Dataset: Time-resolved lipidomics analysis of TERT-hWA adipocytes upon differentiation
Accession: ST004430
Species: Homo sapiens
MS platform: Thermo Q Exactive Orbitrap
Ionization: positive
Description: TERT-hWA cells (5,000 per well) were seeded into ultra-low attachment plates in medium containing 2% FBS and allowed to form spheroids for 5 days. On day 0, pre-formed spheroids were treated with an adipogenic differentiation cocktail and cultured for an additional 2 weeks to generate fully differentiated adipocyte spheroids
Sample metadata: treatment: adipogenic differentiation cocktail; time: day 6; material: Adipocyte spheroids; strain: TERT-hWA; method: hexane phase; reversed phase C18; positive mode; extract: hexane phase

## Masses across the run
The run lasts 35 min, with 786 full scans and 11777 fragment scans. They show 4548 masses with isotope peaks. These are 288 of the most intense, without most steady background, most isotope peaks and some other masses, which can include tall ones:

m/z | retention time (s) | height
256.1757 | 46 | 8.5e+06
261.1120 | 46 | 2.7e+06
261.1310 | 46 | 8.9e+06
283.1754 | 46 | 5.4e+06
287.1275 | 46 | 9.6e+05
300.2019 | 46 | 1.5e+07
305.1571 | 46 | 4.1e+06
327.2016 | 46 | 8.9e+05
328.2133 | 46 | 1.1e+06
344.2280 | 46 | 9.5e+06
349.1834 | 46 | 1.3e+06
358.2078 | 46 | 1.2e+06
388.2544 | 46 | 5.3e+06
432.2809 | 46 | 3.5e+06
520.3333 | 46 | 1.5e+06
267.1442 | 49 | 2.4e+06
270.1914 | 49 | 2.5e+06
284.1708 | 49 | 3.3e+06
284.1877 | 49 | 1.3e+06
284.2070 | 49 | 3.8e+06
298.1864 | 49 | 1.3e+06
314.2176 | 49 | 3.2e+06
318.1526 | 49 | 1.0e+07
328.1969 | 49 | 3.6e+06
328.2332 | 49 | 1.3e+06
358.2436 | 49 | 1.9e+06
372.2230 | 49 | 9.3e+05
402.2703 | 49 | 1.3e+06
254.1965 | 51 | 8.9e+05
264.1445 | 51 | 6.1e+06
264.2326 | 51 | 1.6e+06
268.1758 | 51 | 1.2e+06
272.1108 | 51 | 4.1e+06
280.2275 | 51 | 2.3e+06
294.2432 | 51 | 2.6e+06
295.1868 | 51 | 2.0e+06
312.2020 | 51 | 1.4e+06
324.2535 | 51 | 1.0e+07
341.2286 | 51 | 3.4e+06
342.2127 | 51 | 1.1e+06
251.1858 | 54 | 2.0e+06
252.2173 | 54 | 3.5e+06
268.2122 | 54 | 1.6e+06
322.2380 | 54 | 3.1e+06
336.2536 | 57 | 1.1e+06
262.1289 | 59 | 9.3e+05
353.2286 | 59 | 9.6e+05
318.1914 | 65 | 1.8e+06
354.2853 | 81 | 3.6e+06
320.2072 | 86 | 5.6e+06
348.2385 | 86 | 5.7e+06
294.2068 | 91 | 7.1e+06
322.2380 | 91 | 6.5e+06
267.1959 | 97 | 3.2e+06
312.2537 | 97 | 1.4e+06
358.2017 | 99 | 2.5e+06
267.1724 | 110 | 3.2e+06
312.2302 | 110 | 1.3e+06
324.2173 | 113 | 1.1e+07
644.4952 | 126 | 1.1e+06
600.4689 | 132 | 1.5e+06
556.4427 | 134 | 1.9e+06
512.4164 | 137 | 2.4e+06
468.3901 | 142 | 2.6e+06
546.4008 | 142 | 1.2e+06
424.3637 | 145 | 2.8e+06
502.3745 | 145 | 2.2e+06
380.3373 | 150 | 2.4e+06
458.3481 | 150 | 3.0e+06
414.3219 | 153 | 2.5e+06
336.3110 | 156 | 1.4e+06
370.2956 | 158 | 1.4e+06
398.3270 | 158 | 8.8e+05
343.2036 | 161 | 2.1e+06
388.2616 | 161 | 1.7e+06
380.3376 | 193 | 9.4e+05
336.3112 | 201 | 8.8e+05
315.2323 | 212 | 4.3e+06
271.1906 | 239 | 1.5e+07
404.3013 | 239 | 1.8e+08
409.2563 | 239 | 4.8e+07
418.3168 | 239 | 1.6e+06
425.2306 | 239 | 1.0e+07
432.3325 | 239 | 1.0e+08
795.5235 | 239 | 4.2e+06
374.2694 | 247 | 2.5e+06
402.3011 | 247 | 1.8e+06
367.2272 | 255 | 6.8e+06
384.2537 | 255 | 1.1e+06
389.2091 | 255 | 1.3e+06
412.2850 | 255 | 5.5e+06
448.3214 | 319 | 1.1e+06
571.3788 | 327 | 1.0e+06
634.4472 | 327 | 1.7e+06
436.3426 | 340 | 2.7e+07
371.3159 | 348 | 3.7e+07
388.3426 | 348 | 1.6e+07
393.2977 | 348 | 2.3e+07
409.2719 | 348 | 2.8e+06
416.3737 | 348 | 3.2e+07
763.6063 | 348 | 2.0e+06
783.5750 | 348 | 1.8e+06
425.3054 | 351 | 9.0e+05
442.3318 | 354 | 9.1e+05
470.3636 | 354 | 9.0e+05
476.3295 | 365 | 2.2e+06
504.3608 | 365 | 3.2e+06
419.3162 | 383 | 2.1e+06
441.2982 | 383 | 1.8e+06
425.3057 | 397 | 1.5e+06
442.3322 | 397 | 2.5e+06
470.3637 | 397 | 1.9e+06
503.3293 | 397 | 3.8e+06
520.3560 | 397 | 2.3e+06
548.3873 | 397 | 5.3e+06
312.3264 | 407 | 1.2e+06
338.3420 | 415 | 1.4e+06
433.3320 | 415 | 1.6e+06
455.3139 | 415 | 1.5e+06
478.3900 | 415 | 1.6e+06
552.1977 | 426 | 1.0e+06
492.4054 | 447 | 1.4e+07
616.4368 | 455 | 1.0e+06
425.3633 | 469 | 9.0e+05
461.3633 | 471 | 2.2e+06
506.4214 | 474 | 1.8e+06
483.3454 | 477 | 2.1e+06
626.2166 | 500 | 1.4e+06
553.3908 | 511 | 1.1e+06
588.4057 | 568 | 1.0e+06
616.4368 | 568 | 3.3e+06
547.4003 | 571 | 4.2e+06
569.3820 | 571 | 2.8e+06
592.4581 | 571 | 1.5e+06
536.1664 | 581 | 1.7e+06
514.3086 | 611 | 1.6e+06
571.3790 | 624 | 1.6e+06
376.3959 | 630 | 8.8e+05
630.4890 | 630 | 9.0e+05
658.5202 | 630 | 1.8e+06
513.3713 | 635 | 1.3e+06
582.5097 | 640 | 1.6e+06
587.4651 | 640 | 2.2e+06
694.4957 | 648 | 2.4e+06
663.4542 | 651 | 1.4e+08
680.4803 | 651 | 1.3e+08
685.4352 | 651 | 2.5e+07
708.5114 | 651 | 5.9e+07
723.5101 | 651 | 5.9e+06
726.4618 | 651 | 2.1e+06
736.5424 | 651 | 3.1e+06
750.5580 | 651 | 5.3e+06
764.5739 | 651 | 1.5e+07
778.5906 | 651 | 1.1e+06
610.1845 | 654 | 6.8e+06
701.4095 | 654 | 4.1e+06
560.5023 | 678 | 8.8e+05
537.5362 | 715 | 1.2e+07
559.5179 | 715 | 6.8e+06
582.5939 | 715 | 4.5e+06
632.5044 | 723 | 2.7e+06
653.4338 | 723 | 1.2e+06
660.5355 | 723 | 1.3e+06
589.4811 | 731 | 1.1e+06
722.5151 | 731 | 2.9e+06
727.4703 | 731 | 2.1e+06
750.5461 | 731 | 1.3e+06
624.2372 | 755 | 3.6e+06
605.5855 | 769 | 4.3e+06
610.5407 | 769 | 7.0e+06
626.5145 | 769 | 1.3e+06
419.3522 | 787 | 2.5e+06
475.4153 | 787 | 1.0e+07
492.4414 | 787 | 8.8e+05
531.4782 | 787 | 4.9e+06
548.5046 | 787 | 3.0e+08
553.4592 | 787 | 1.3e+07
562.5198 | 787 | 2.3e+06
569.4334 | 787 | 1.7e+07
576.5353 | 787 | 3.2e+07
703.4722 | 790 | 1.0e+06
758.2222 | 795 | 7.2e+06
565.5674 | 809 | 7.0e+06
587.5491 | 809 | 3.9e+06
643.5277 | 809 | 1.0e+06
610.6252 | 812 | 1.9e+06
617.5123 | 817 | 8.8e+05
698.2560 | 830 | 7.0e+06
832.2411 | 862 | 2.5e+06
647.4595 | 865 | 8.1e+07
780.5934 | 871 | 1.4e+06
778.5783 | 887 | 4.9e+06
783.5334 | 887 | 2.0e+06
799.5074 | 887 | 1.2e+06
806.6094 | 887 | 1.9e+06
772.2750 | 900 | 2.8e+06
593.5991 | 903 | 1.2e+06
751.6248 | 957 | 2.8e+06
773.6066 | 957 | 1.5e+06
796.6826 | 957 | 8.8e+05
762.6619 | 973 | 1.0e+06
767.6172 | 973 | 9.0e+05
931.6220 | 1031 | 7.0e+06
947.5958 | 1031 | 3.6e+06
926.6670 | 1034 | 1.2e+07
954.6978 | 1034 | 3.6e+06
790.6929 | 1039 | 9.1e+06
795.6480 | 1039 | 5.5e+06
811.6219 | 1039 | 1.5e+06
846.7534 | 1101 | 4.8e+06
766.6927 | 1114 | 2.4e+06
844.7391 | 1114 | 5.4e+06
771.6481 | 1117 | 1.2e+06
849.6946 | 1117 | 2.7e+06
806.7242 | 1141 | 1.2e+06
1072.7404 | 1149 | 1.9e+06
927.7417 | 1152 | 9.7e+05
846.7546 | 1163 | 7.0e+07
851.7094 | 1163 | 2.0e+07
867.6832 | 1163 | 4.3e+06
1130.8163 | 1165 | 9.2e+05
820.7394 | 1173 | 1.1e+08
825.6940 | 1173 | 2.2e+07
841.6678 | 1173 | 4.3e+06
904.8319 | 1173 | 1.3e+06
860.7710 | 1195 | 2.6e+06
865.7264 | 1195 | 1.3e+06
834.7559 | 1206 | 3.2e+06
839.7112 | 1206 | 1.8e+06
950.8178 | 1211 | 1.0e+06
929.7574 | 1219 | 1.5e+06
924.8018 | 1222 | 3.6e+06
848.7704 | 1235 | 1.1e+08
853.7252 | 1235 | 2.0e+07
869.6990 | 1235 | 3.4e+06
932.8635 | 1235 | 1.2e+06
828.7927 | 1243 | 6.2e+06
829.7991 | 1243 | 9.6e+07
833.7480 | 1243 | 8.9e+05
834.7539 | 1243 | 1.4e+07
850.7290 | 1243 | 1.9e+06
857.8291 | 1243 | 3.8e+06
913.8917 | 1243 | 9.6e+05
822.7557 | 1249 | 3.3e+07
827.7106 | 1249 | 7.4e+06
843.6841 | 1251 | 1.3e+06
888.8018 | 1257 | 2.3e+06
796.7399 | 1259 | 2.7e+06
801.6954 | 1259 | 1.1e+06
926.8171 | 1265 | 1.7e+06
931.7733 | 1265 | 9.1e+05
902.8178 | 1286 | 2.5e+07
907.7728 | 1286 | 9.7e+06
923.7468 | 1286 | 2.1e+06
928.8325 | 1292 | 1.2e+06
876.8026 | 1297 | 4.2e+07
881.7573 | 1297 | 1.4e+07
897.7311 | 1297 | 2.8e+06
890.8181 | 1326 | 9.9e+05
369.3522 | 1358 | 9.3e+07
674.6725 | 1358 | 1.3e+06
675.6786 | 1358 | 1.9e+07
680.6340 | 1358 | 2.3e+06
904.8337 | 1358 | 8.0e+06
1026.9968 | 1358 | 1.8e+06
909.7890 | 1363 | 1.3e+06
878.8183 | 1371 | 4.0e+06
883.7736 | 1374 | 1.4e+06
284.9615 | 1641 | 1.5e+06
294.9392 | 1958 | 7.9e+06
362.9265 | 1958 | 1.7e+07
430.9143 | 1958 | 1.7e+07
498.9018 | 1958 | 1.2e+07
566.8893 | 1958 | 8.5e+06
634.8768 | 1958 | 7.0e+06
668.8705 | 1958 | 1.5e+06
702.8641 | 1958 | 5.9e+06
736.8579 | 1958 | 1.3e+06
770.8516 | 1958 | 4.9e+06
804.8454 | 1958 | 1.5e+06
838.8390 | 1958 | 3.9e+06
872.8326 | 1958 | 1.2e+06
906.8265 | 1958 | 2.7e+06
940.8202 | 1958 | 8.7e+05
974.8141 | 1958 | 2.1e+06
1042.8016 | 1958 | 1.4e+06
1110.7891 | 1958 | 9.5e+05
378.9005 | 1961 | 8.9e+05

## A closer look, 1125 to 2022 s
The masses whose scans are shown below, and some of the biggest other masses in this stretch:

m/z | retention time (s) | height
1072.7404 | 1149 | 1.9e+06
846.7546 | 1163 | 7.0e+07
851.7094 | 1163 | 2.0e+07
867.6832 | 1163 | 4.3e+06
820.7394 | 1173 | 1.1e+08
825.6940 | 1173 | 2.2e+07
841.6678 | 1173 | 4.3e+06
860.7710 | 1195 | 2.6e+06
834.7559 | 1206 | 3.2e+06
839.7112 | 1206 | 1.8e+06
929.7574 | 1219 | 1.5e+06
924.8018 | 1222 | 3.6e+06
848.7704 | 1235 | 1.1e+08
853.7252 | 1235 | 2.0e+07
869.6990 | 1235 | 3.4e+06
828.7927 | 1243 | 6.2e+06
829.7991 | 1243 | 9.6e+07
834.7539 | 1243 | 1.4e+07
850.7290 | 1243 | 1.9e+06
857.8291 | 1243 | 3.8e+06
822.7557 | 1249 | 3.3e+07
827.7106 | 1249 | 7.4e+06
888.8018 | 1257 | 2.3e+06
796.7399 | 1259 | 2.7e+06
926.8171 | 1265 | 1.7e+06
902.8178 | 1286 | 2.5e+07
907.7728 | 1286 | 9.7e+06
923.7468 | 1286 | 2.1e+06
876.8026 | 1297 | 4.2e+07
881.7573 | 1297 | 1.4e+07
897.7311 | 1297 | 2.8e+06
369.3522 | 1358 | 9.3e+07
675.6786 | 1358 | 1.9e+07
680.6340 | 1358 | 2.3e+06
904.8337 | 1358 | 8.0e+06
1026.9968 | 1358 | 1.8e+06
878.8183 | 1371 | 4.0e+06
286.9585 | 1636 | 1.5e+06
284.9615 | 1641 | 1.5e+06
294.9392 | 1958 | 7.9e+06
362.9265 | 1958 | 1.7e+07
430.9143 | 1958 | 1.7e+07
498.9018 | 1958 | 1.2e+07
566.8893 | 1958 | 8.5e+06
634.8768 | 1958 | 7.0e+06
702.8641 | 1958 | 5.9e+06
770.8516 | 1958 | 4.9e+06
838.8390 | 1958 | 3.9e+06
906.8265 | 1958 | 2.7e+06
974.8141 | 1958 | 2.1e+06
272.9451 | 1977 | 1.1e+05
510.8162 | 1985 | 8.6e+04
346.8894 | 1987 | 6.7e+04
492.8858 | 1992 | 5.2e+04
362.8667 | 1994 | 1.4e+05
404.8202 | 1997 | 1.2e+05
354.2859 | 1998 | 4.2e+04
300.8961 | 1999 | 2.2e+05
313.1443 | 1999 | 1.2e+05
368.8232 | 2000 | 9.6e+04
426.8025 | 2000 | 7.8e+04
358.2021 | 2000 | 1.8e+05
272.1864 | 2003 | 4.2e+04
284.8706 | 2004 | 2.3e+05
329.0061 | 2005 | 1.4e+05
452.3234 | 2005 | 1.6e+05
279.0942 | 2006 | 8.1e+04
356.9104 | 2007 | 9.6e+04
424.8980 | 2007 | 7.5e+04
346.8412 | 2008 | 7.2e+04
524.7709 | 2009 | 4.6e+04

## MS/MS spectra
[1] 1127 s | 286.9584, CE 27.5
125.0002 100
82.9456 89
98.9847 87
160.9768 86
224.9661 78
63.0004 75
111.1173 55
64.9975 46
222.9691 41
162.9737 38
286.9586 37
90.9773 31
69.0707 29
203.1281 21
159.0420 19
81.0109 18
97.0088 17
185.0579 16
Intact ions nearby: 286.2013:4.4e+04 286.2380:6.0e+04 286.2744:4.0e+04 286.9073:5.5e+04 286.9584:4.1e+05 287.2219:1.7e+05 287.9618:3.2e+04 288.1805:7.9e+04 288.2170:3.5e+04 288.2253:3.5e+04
C6H12Cl3O4P, seen as [M+H]+; assigned to Tris(2-chloroethyl) phosphate, O=P(OCCCl)(OCCCl)OCCCl. What was isolated is the M+2 isotope of that ion. Confidence 0.92.

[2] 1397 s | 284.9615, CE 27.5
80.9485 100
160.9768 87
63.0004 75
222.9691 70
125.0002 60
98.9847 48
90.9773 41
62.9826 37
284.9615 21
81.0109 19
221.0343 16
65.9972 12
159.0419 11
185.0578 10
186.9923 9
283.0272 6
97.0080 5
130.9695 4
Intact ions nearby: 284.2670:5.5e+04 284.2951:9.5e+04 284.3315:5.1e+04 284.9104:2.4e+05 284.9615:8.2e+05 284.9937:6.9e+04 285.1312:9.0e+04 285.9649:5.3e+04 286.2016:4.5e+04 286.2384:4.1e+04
C6H12Cl3O4P, seen as [M+H]+; assigned to Tris(2-chloroethyl) phosphate, O=P(OCCCl)(OCCCl)OCCCl. Confidence 0.99. Likely class: Organic phosphoric acids and derivatives.
Structure candidates for C6H12Cl3O4P [M+H]+, most likely first:
Tris(2-chloroethyl) phosphate, O=P(OCCCl)(OCCCl)OCCCl (0.99)
something else (0.01)

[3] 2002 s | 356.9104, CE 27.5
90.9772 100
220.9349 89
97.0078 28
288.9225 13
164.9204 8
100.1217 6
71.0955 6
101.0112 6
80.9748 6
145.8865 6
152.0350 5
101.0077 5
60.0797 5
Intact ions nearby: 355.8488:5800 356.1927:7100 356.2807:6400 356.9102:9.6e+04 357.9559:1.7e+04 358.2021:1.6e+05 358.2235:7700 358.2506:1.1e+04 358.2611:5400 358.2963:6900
Reads as inorganic or metal-containing ion. A better scan would help confirm this. Confidence 0.78.

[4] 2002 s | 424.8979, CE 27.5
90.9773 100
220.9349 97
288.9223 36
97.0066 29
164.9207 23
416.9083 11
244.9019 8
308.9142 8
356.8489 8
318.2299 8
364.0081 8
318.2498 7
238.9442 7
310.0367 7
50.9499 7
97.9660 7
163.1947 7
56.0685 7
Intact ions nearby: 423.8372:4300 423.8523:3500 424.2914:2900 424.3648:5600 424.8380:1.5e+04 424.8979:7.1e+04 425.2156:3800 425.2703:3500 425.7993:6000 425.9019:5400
Reads as inorganic or metal-containing ion. A better scan would help confirm this. Confidence 0.78.

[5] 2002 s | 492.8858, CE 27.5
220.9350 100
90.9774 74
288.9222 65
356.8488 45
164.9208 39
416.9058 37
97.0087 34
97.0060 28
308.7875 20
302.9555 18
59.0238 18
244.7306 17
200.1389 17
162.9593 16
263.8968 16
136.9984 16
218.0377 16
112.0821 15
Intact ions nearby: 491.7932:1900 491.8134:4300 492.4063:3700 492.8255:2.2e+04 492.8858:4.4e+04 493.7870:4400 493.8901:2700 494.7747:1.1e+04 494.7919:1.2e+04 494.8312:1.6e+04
Reads as inorganic or metal-containing ion. Confidence 0.80.

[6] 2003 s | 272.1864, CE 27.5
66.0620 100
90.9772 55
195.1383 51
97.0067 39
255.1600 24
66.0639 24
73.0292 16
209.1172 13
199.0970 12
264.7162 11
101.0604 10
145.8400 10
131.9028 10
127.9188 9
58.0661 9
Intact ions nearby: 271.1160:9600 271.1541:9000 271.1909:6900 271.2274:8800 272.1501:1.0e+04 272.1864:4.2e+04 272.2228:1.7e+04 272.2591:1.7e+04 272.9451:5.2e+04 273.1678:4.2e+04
Fragments with one fitting formula: 101.0604 C5H9O2+, 73.0292 C3H5O2+. The spectrum may be mixed.

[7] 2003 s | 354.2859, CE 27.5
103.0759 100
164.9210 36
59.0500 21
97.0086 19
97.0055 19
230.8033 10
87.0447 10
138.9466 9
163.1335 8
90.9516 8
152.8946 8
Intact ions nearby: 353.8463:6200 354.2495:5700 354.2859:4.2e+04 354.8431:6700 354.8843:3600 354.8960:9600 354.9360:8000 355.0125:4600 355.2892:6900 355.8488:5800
Fragments with one fitting formula: 163.1335 C8H19O3+, 103.0759 C5H11O2+, 87.0447 C4H7O2+.

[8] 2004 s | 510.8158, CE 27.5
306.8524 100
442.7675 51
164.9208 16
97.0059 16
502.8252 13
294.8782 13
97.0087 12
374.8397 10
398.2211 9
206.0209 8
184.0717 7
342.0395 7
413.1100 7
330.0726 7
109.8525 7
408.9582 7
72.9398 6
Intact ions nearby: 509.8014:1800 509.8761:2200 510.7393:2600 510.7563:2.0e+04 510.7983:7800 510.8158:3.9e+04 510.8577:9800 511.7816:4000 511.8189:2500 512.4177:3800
Reads as inorganic or metal-containing ion. Confidence 0.80. The spectrum may be mixed.

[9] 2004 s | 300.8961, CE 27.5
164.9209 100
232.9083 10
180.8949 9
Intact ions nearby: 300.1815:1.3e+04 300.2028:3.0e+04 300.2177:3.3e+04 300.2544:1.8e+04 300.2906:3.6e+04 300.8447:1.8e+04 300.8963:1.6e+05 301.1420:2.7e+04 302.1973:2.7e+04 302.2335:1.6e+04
Reads as inorganic or metal-containing ion. Confidence 0.80.

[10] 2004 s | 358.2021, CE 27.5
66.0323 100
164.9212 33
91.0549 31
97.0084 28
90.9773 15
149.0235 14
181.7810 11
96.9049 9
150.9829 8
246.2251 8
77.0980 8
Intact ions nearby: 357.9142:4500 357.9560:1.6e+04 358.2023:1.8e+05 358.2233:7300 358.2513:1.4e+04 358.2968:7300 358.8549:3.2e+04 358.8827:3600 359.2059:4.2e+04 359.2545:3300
Best ion formula, uncertain: C21H28NO4+. A better scan would help confirm this.

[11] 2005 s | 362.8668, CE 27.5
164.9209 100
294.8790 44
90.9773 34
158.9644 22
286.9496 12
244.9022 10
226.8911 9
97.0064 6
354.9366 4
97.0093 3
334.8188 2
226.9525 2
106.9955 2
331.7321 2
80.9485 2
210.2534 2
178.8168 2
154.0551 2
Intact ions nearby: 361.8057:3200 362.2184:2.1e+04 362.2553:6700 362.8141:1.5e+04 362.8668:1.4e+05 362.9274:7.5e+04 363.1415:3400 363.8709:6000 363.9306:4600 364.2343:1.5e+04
Reads as inorganic or metal-containing ion. Confidence 0.80.

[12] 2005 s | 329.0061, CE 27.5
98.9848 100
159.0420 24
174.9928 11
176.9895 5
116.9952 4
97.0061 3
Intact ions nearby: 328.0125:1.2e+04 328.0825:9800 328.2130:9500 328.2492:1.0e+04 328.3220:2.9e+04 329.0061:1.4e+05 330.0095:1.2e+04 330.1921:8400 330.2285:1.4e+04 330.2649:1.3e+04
Best ion formula, uncertain: C9H19Cl3O4P+. What was isolated is the M+2 isotope of that ion.

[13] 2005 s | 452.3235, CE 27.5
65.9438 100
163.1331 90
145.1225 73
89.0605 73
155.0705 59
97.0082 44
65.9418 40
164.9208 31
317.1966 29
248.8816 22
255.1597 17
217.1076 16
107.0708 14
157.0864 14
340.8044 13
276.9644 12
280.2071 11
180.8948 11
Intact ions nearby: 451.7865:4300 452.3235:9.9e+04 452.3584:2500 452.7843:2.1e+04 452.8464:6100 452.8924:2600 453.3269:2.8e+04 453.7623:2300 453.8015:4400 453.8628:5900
Best ion formula, uncertain: C22H46NO8+. Much of the strong signal is not assigned to this ion.

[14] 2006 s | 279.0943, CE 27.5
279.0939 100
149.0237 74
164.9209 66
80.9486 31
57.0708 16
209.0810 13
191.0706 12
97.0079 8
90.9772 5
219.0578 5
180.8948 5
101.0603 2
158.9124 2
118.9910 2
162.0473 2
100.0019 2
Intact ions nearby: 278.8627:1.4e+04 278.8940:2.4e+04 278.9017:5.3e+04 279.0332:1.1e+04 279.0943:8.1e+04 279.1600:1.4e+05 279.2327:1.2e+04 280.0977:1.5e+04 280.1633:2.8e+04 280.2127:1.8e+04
Best ion formula, uncertain: C18H16OP+. Much of the strong signal is not assigned to this ion. The spectrum may be mixed.

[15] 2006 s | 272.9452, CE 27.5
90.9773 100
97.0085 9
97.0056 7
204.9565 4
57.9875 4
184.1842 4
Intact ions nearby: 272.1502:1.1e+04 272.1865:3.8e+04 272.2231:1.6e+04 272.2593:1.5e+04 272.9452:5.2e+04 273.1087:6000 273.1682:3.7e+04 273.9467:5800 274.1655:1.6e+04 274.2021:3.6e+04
Reads as inorganic or metal-containing ion. A better scan would help confirm this. Confidence 0.78. The spectrum may be mixed.

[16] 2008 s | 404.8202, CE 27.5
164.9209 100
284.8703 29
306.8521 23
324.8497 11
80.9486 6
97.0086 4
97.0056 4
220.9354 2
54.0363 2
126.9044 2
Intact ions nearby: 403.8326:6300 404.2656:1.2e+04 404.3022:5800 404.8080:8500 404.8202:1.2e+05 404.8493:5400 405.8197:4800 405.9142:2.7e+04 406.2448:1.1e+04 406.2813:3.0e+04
Reads as inorganic or metal-containing ion. Confidence 0.80.

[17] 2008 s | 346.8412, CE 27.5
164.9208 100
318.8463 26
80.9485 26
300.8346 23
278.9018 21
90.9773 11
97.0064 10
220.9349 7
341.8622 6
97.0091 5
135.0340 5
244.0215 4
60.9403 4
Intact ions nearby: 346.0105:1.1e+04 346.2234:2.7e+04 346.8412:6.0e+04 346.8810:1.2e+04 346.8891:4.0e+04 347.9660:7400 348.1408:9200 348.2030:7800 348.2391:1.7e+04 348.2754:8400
Reads as inorganic or metal-containing ion. Confidence 0.80.

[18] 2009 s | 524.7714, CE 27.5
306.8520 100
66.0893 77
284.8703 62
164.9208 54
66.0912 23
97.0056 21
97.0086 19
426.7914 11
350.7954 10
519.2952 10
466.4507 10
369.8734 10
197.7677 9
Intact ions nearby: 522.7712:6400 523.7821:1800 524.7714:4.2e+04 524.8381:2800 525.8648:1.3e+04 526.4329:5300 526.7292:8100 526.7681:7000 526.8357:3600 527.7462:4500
Reads as inorganic or metal-containing ion. Confidence 0.80.

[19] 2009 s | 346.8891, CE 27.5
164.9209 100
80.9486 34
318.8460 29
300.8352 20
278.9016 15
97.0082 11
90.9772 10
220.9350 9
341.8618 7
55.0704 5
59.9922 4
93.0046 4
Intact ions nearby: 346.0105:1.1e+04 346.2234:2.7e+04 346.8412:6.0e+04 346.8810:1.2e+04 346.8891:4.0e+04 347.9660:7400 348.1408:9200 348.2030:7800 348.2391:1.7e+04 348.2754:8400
Reads as inorganic or metal-containing ion. Confidence 0.80. The spectrum may be mixed.

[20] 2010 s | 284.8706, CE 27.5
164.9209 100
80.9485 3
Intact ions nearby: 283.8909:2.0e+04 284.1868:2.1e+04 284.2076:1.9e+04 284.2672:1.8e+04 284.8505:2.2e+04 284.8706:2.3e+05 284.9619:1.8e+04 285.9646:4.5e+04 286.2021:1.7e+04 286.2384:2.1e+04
Reads as inorganic or metal-containing ion. Confidence 0.80.

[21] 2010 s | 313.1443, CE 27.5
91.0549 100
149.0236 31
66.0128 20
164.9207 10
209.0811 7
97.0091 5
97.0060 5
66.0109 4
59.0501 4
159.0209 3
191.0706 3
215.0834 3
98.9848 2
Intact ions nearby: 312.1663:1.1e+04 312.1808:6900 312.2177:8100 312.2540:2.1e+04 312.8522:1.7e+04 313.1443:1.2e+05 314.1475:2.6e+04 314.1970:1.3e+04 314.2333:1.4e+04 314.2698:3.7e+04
[M+H]+ of C19H20O4; probably Benzyl butyl phthalate, CCCCOC(=O)c1ccccc1C(=O)OCc1ccccc1 or a near isomer. Confidence 0.89. Likely class: Benzene and substituted derivatives.
Assigned peaks:
209.0811: C11H13O4+
149.0236: C8H5O3+
91.0549: C7H7+

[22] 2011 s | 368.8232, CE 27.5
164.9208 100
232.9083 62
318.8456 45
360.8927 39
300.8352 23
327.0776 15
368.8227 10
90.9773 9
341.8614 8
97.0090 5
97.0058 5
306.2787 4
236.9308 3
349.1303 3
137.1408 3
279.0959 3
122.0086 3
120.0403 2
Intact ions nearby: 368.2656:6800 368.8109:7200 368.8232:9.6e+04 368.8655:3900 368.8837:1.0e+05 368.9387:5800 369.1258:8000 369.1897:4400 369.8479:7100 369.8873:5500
Reads as inorganic or metal-containing ion. Confidence 0.80. The spectrum may be mixed.

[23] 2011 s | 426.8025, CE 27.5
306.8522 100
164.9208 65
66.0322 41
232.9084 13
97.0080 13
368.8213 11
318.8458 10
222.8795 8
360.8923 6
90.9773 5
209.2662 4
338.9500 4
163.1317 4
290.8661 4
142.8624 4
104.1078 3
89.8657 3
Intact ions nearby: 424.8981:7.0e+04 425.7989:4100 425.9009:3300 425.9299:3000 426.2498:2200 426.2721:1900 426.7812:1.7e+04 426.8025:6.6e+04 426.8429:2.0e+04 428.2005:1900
Reads as inorganic or metal-containing ion. Confidence 0.80.

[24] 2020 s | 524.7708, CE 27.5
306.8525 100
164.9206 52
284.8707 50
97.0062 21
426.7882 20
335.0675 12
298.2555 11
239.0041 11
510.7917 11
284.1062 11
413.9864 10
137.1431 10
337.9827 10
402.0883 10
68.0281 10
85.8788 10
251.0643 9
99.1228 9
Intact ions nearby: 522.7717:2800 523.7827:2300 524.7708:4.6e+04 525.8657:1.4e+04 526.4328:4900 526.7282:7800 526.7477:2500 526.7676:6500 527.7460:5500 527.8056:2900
Reads as inorganic or metal-containing ion. Confidence 0.80.

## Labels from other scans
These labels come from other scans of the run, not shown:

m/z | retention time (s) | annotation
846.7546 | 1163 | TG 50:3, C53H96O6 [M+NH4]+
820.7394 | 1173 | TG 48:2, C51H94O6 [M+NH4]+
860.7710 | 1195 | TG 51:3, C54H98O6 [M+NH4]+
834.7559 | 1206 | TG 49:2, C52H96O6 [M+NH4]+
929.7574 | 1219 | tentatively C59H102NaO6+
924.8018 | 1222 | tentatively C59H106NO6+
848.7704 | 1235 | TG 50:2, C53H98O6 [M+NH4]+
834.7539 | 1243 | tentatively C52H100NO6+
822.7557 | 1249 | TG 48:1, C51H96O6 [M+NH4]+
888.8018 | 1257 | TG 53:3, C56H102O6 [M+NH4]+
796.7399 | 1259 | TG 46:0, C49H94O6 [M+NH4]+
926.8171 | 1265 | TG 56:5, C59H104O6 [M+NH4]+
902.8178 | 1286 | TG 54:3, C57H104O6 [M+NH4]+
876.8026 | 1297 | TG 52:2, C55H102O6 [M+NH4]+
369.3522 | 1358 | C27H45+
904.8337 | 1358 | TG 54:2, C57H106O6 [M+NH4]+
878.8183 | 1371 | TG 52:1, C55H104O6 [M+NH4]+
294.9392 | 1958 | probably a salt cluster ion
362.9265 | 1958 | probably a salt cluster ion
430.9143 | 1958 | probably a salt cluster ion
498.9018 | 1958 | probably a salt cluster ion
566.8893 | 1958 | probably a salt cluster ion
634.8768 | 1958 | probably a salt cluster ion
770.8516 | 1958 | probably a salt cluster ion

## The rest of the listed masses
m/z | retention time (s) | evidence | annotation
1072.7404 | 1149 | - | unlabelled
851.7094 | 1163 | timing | probably [M+Na]+ of the molecule that gives 846.7546 (TG 50:3)
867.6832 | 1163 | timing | probably [M+K]+ of the molecule that gives 846.7546 (TG 50:3)
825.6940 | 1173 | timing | probably [M+Na]+ of the molecule that gives 820.7394 (TG 48:2)
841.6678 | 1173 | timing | probably [M+K]+ of the molecule that gives 820.7394 (TG 48:2)
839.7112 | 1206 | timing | probably [M+Na]+ of the molecule that gives 834.7559 (TG 49:2)
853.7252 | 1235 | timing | probably [M+Na]+ of the molecule that gives 848.7704 (TG 50:2)
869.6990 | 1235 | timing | probably [M+K]+ of the molecule that gives 848.7704 (TG 50:2)
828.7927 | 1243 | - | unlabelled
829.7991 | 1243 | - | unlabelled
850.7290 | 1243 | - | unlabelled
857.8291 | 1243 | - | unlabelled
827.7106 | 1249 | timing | probably [M+Na]+ of the molecule that gives 822.7557 (TG 48:1)
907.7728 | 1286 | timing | probably [M+Na]+ of the molecule that gives 902.8178 (TG 54:3)
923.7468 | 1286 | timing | probably [M+K]+ of the molecule that gives 902.8178 (TG 54:3)
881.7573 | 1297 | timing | probably [M+Na]+ of the molecule that gives 876.8026 (TG 52:2)
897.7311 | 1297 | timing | probably [M+K]+ of the molecule that gives 876.8026 (TG 52:2)
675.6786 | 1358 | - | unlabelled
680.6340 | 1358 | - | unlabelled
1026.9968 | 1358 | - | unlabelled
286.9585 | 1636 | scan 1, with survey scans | probably an isotope peak of 284.9615
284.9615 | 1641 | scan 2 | Tris(2-chloroethyl) phosphate, C6H12Cl3O4P [M+H]+, usually a lab contaminant
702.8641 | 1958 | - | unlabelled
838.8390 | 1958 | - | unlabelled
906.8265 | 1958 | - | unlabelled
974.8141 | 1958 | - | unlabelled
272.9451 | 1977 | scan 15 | probably an inorganic or metal-containing ion
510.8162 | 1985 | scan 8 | probably an inorganic or metal-containing ion
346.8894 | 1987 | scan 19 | probably an inorganic or metal-containing ion
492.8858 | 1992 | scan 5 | probably an inorganic or metal-containing ion
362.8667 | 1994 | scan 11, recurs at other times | probably an inorganic or metal-containing ion (perhaps background, or a peak's tail)
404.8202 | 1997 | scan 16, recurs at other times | probably an inorganic or metal-containing ion (perhaps background, or a peak's tail)
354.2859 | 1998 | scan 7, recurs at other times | unlabelled (perhaps background, or a peak's tail)
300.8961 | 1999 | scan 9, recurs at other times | probably an inorganic or metal-containing ion (perhaps background, or a peak's tail)
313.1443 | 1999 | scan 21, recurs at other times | likely Benzyl butyl phthalate or an isomer, C19H20O4 [M+H]+, usually a lab contaminant (perhaps background, or a peak's tail)
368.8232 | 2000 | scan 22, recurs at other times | probably an inorganic or metal-containing ion (perhaps background, or a peak's tail)
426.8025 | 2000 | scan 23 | probably an inorganic or metal-containing ion
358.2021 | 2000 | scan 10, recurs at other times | tentatively C21H28NO4+ (perhaps background, or a peak's tail)
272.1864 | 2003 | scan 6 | unlabelled
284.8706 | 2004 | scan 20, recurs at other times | probably an inorganic or metal-containing ion (perhaps background, or a peak's tail)
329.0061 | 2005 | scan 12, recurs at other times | perhaps an isotope peak of C9H19Cl3O4P+ (perhaps background, or a peak's tail)
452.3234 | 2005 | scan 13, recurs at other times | tentatively C22H46NO8+ (the spectrum may be mixed) (perhaps background, or a peak's tail)
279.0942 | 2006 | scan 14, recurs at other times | tentatively C18H16OP+ (the spectrum may be mixed) (perhaps background, or a peak's tail)
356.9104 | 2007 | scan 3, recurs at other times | probably an inorganic or metal-containing ion (perhaps background, or a peak's tail)
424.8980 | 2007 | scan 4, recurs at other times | probably an inorganic or metal-containing ion (perhaps background, or a peak's tail)
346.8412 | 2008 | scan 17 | probably an inorganic or metal-containing ion
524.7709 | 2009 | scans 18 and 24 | probably an inorganic or metal-containing ion

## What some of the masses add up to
- At 1163 s, 3 masses probably come from one molecule, TG 50:3 (C53H96O6): 846.7546 [M+NH4]+, 851.7094 [M+Na]+ and 867.6832 [M+K]+.
- At 1173 s, 3 masses probably come from one molecule, TG 48:2 (C51H94O6): 820.7394 [M+NH4]+, 825.6940 [M+Na]+ and 841.6678 [M+K]+.
- At 1206 s, 2 masses probably come from one molecule, TG 49:2 (C52H96O6): 834.7559 [M+NH4]+ and 839.7112 [M+Na]+.
- At 1235 s, 3 masses probably come from one molecule, TG 50:2 (C53H98O6): 848.7704 [M+NH4]+, 853.7252 [M+Na]+ and 869.6990 [M+K]+.
- At 1249 s, 2 masses probably come from one molecule, TG 48:1 (C51H96O6): 822.7557 [M+NH4]+ and 827.7106 [M+Na]+.
- At 1286 s, 3 masses probably come from one molecule, TG 54:3 (C57H104O6): 902.8178 [M+NH4]+, 907.7728 [M+Na]+ and 923.7468 [M+K]+.
- At 1297 s, 3 masses probably come from one molecule, TG 52:2 (C55H102O6): 876.8026 [M+NH4]+, 881.7573 [M+Na]+ and 897.7311 [M+K]+.